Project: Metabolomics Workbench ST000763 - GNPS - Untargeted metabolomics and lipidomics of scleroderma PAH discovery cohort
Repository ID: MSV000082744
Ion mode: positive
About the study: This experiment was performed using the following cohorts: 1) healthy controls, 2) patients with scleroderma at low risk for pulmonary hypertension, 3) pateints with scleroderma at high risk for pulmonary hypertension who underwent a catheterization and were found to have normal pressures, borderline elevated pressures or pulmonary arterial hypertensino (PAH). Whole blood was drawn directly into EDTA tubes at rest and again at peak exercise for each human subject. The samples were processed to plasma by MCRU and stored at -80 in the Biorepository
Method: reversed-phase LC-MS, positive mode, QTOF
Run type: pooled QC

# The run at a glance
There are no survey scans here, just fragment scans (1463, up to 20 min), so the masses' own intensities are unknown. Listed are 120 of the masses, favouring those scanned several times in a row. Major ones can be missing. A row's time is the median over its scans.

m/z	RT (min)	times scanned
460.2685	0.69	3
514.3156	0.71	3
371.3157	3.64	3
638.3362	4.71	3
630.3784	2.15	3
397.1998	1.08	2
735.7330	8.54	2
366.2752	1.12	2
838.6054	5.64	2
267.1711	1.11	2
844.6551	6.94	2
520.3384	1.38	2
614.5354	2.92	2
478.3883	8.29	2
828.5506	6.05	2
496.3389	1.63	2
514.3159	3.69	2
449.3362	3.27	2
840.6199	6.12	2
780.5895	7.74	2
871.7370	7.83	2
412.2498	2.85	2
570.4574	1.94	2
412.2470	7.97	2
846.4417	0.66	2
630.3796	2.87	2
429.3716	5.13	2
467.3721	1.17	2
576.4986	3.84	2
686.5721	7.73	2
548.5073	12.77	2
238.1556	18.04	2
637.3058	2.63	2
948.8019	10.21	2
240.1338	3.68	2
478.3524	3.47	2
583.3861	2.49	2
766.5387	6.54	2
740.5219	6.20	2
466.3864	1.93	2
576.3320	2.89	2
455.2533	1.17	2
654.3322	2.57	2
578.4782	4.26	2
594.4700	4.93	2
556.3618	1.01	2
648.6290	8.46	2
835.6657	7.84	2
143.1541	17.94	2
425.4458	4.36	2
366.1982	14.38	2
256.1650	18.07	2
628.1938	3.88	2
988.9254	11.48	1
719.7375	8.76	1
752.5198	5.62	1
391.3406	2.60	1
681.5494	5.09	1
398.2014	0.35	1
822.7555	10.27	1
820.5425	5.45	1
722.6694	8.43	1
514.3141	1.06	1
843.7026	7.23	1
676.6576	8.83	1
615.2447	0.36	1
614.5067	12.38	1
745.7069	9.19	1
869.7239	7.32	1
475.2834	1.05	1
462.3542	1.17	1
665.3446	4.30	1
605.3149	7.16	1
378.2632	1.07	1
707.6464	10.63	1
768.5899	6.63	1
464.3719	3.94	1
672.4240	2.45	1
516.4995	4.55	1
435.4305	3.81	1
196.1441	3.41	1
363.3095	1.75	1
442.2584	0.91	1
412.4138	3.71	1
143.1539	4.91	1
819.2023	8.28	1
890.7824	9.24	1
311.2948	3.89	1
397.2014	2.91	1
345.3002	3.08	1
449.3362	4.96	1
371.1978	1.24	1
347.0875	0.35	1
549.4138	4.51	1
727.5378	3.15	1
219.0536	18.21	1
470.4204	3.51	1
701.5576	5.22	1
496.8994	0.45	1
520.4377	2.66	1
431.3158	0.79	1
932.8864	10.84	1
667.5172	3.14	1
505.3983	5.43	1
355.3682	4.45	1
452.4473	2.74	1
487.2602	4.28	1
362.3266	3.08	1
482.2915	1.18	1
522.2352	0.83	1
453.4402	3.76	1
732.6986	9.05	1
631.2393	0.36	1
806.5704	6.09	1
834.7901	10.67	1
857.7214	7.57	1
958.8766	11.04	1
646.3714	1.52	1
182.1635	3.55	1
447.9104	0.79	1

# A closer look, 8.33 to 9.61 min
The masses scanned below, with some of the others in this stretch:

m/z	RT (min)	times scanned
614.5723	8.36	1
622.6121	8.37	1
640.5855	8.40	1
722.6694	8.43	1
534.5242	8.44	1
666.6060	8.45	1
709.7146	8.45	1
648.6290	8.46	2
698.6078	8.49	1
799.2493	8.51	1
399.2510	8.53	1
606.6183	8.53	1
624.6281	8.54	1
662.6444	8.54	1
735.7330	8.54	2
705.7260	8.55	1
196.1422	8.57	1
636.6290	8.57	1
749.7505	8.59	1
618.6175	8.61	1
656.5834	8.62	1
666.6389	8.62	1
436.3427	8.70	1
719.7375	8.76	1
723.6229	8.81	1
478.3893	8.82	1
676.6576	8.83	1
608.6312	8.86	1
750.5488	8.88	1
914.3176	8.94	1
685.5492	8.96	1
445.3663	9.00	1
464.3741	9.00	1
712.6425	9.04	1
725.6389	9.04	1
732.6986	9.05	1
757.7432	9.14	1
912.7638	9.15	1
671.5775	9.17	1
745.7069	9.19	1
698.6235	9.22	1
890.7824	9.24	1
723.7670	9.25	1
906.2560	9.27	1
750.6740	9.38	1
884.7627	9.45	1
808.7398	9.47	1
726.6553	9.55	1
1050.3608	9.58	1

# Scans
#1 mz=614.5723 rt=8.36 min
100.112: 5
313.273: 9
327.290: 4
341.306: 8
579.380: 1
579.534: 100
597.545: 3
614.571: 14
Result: Best ion formula, uncertain: C37H76NO5+.
Peak formulas, by exact mass: 614.571 C37H76NO5+ (precursor); 579.534 C37H71O4+ (loss of H2O + NH3); 341.306 C21H41O3+; 313.273 C19H37O3+

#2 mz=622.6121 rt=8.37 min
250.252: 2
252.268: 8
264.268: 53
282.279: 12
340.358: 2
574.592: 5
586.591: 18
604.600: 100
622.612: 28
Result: Cer 18:1;O2/22:0, C40H79NO3, [M+H]+; ceramide by its class-specific fragments. Double-bond positions are not determined.
Peak formulas, by exact mass: 622.612 C40H80NO3+ (precursor); 604.600 C40H78NO2+ (loss of H2O); 586.591 C40H76NO+ (loss of 2 H2O); 574.592 C39H76NO+ (loss of CH4O2); 282.279 C18H36NO+; 264.268 C18H34N+; 252.268 C17H34N+

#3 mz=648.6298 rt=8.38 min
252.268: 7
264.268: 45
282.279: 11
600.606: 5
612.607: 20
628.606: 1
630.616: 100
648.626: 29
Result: [M+H]+ of Cer 18:1;O2/24:1, C42H81NO3 (rule-based lipid annotation). Double-bond positions are not determined.
Peak formulas, by exact mass: 648.626 C42H82NO3+ (precursor); 630.616 C42H80NO2+ (loss of H2O); 612.607 C42H78NO+ (loss of 2 H2O); 600.606 C41H78NO+ (loss of CH4O2); 282.279 C18H36NO+; 264.268 C18H34N+; 252.268 C17H34N+

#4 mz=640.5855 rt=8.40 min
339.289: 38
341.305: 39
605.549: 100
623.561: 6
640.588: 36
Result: C39H78NO5+; most likely C39H74O5 as [M+NH4]+. No structure assigned. Likely class: Glycerolipids.
Peak formulas, by exact mass: 640.588 C39H78NO5+ (precursor); 623.561 C39H75O5+ (loss of NH3); 605.549 C39H73O4+ (loss of H2O + NH3); 341.305 C21H41O3+; 339.289 C21H39O3+

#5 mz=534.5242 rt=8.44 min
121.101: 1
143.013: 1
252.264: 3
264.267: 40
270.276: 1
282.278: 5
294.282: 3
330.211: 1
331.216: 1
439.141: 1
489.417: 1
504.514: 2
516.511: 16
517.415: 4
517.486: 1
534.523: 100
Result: Level 3: Cer 18:1;O2/17:0 | C35H69NO3 | [M+H-H2O]+.
Peak formulas, by exact mass: 534.523 C35H68NO2+ (precursor); 516.511 C35H66NO+ (loss of H2O); 504.514 C34H66NO+ (loss of CH2O); 282.278 C18H36NO+; 264.267 C18H34N+

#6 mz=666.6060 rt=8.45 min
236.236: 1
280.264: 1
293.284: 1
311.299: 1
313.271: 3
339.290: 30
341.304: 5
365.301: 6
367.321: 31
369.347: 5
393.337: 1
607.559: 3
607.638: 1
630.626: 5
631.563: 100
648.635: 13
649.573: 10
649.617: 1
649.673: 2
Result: diacylglycerol; DG 18:1_20:1; C41H76O5; [M+NH4]+.
Peak formulas, by exact mass: 649.573 C41H77O5+ (loss of NH3); 631.563 C41H75O4+ (loss of H2O + NH3); 367.321 C23H43O3+; 341.304 C21H41O3+; 339.290 C21H39O3+

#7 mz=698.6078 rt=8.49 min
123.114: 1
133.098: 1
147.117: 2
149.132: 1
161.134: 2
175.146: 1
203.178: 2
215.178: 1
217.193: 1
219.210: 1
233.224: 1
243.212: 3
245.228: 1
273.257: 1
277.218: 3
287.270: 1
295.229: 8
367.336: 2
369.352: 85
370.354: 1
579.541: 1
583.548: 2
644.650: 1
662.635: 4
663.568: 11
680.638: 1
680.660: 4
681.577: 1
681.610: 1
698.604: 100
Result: C45H80NO4+; most likely C45H76O4 as [M+NH4]+. No structure assigned.
Peak formulas, by exact mass: 698.604 C45H80NO4+ (precursor); 663.568 C45H75O3+ (loss of H2O + NH3); 369.352 C27H45+

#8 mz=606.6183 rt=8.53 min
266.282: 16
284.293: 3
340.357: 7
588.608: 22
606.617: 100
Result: Ion formula C40H80NO2+; adduct and structure open. Likely class: Sphingolipids.
Possible structures for C40H79NO2 [M+H]+ (probability): N-[(E,2S,3R)-3-hydroxyoctadec-4-en-2-yl]docosanamide, CCCCCCCCCCCCCC=CC(O)C(C)NC(=O)CCCCCCCCCCCCCCCCCCCCC: 0.43; CCCCCCCCCCCCCC=CC(O)CCNC(=O)CCCCCCCCCCCCCCCCCCCCC (in silico): 0.03; CCCCCCCCCCCCCC=CCC(CO)NC(=O)CCCCCCCCCCCCCCCCCCCCC (in silico): 0.03; something else: 0.51
Peak formulas, by exact mass: 606.617 C40H80NO2+ (precursor); 588.608 C40H78NO+ (loss of H2O); 340.357 C22H46NO+; 284.293 C18H38NO+

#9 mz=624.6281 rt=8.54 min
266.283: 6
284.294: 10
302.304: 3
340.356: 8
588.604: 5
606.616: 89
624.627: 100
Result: Lipid Cer 40:0;O2 (C40H81NO3, [M+H]+); chains and positions are not fixed.
Peak formulas, by exact mass: 624.627 C40H82NO3+ (precursor); 606.616 C40H80NO2+ (loss of H2O); 588.604 C40H78NO+ (loss of 2 H2O); 340.356 C22H46NO+; 284.294 C18H38NO+; 266.283 C18H36N+

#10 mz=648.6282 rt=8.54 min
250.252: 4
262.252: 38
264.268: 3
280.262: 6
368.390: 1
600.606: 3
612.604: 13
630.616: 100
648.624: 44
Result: Ion formula C42H82NO3+; adduct and structure open. Likely class: Sphingolipids.
Peak formulas, by exact mass: 648.624 C42H82NO3+ (precursor); 630.616 C42H80NO2+ (loss of H2O); 612.604 C42H78NO+ (loss of 2 H2O); 280.262 C18H34NO+; 262.252 C18H32N+

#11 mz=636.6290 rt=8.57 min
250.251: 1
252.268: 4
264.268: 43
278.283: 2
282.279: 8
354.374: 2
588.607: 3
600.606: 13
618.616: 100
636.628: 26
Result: Cer 18:1;O2/23:0, C41H81NO3, [M+H]+; ceramide by its class-specific fragments.
Peak formulas, by exact mass: 636.628 C41H82NO3+ (precursor); 618.616 C41H80NO2+ (loss of H2O); 600.606 C41H78NO+ (loss of 2 H2O); 282.279 C18H36NO+; 264.268 C18H34N+; 252.268 C17H34N+

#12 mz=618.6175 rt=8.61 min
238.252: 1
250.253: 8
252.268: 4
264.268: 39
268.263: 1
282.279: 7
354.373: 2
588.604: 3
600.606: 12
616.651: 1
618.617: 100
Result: Appears at about the same time as scan 11, and the two masses fit one molecule, C41H81NO3, as [M+H]+ there and [M+H-H2O]+ here. So this ion is probably C41H80NO2+.
Peak formulas, by exact mass: 618.617 C41H80NO2+ (precursor); 600.606 C41H78NO+ (loss of H2O); 588.604 C40H78NO+ (loss of CH2O); 282.279 C18H36NO+; 264.268 C18H34N+; 252.268 C17H34N+; 250.253 C17H32N+

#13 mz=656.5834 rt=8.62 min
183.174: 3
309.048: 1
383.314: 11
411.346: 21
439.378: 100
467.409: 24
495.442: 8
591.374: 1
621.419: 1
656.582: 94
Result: [M+NH4]+ of TG 36:0, C39H74O6 (rule-based lipid annotation). Sum composition; the individual chains are not resolved.
Peak formulas, by exact mass: 656.582 C39H78NO6+ (precursor); 495.442 C31H59O4+; 467.409 C29H55O4+; 439.378 C27H51O4+; 411.346 C25H47O4+; 383.314 C23H43O4+

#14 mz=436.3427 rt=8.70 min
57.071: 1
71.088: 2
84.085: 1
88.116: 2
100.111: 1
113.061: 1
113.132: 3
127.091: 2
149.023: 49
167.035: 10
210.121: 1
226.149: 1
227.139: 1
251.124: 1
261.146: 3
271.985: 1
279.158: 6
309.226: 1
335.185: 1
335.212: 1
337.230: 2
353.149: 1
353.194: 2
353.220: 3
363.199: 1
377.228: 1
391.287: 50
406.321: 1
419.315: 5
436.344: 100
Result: C26H46NO4+; most likely C26H42O4 as [M+NH4]+. No structure assigned.
Peak formulas, by exact mass: 436.344 C26H46NO4+ (precursor); 419.315 C26H43O4+ (loss of NH3); 391.287 C24H39O4+ (loss of C2H7N); 279.158 C16H23O4+; 149.023 C8H5O3+; 113.132 C8H17+

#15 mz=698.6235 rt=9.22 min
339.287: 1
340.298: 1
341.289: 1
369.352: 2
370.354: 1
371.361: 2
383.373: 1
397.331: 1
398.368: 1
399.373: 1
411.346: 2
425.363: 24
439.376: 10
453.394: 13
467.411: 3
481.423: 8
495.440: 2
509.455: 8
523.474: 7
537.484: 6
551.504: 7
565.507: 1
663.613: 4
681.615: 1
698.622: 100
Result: Formula: undetermined. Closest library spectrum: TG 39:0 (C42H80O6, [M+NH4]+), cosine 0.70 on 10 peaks; too weak to name it.

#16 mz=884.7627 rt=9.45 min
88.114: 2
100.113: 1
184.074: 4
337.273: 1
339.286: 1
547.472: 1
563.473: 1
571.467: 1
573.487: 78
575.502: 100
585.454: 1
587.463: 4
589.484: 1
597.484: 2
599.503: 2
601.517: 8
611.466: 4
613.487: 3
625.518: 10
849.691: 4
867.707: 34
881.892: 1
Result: C56H102NO6+; most likely C56H98O6 as [M+NH4]+. No structure assigned.
Peak formulas, by exact mass: 625.518 C41H69O4+; 601.517 C39H69O4+; 575.502 C37H67O4+; 573.487 C37H65O4+

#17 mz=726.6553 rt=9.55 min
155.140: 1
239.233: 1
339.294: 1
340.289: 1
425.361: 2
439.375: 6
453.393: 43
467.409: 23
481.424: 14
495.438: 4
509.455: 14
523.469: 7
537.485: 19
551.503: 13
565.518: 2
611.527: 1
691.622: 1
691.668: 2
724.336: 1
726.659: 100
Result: Best ion formula, uncertain: C44H88NO6+.
Peak formulas, by exact mass: 726.659 C44H88NO6+ (precursor); 565.518 C36H69O4+; 551.503 C35H67O4+; 537.485 C34H65O4+; 523.469 C33H63O4+; 509.455 C32H61O4+; 495.438 C31H59O4+; 481.424 C30H57O4+; 467.409 C29H55O4+; 453.393 C28H53O4+; 425.361 C26H49O4+

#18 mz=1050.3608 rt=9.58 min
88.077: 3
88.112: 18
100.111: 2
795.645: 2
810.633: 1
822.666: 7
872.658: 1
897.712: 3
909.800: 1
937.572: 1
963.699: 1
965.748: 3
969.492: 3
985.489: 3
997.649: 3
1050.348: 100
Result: Small ions: 100.111 C6H14N+, 88.112 C5H14N+. Formula: undetermined. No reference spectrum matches.

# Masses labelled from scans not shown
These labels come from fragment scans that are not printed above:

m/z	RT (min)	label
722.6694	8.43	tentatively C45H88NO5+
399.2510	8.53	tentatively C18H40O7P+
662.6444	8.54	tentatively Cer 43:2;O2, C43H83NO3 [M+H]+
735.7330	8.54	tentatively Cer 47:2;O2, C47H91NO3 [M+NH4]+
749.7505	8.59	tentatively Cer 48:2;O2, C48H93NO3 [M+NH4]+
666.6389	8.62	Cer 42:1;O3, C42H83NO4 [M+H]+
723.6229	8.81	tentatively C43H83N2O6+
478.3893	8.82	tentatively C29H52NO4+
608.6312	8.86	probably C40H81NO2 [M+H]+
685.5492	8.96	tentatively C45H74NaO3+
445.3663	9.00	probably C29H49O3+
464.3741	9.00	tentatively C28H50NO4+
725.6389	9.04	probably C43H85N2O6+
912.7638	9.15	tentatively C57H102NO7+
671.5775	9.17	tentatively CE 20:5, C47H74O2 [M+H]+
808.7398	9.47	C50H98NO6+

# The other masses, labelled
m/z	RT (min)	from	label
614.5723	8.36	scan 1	tentatively C37H76NO5+
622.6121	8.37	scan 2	Cer 18:1;O2/22:0, C40H79NO3 [M+H]+
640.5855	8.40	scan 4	probably C39H74O5 [M+NH4]+
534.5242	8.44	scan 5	Cer 18:1;O2/17:0, C35H69NO3 [M+H-H2O]+
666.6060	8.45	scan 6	DG 18:1_20:1, C41H76O5 [M+NH4]+
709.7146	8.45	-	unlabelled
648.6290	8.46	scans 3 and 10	Cer 18:1;O2/24:1, C42H81NO3 [M+H]+
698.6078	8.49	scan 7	probably C45H76O4 [M+NH4]+
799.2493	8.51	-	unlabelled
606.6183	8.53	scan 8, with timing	probably [M+H-H2O]+ of the molecule that gives 624.6281 (Cer 40:0;O2)
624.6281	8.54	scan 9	Cer 40:0;O2, C40H81NO3 [M+H]+
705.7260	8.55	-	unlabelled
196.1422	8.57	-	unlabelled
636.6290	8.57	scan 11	Cer 18:1;O2/23:0, C41H81NO3 [M+H]+
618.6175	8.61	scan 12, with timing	probably [M+H-H2O]+ of the molecule that gives 636.6290 (Cer 18:1;O2/23:0)
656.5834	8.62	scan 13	TG 36:0, C39H74O6 [M+NH4]+
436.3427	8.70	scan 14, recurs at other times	probably C26H42O4 [M+NH4]+ (perhaps background, or a peak's tail)
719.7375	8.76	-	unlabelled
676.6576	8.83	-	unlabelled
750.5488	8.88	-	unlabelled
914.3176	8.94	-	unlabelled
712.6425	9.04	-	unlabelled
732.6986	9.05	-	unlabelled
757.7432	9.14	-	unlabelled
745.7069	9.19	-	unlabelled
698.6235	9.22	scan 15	unlabelled
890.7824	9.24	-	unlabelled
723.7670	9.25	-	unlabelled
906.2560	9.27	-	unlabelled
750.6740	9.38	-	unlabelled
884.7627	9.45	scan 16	probably C56H98O6 [M+NH4]+
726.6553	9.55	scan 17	tentatively C44H88NO6+
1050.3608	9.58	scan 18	unlabelled

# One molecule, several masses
- At 8.54 min, 2 masses probably come from one molecule, Cer 40:0;O2 (C40H81NO3): 624.6281 [M+H]+ and 606.6183 [M+H-H2O]+.
- At 8.57 min, 2 masses probably come from one molecule, Cer 18:1;O2/23:0 (C41H81NO3): 636.6290 [M+H]+ and 618.6175 [M+H-H2O]+.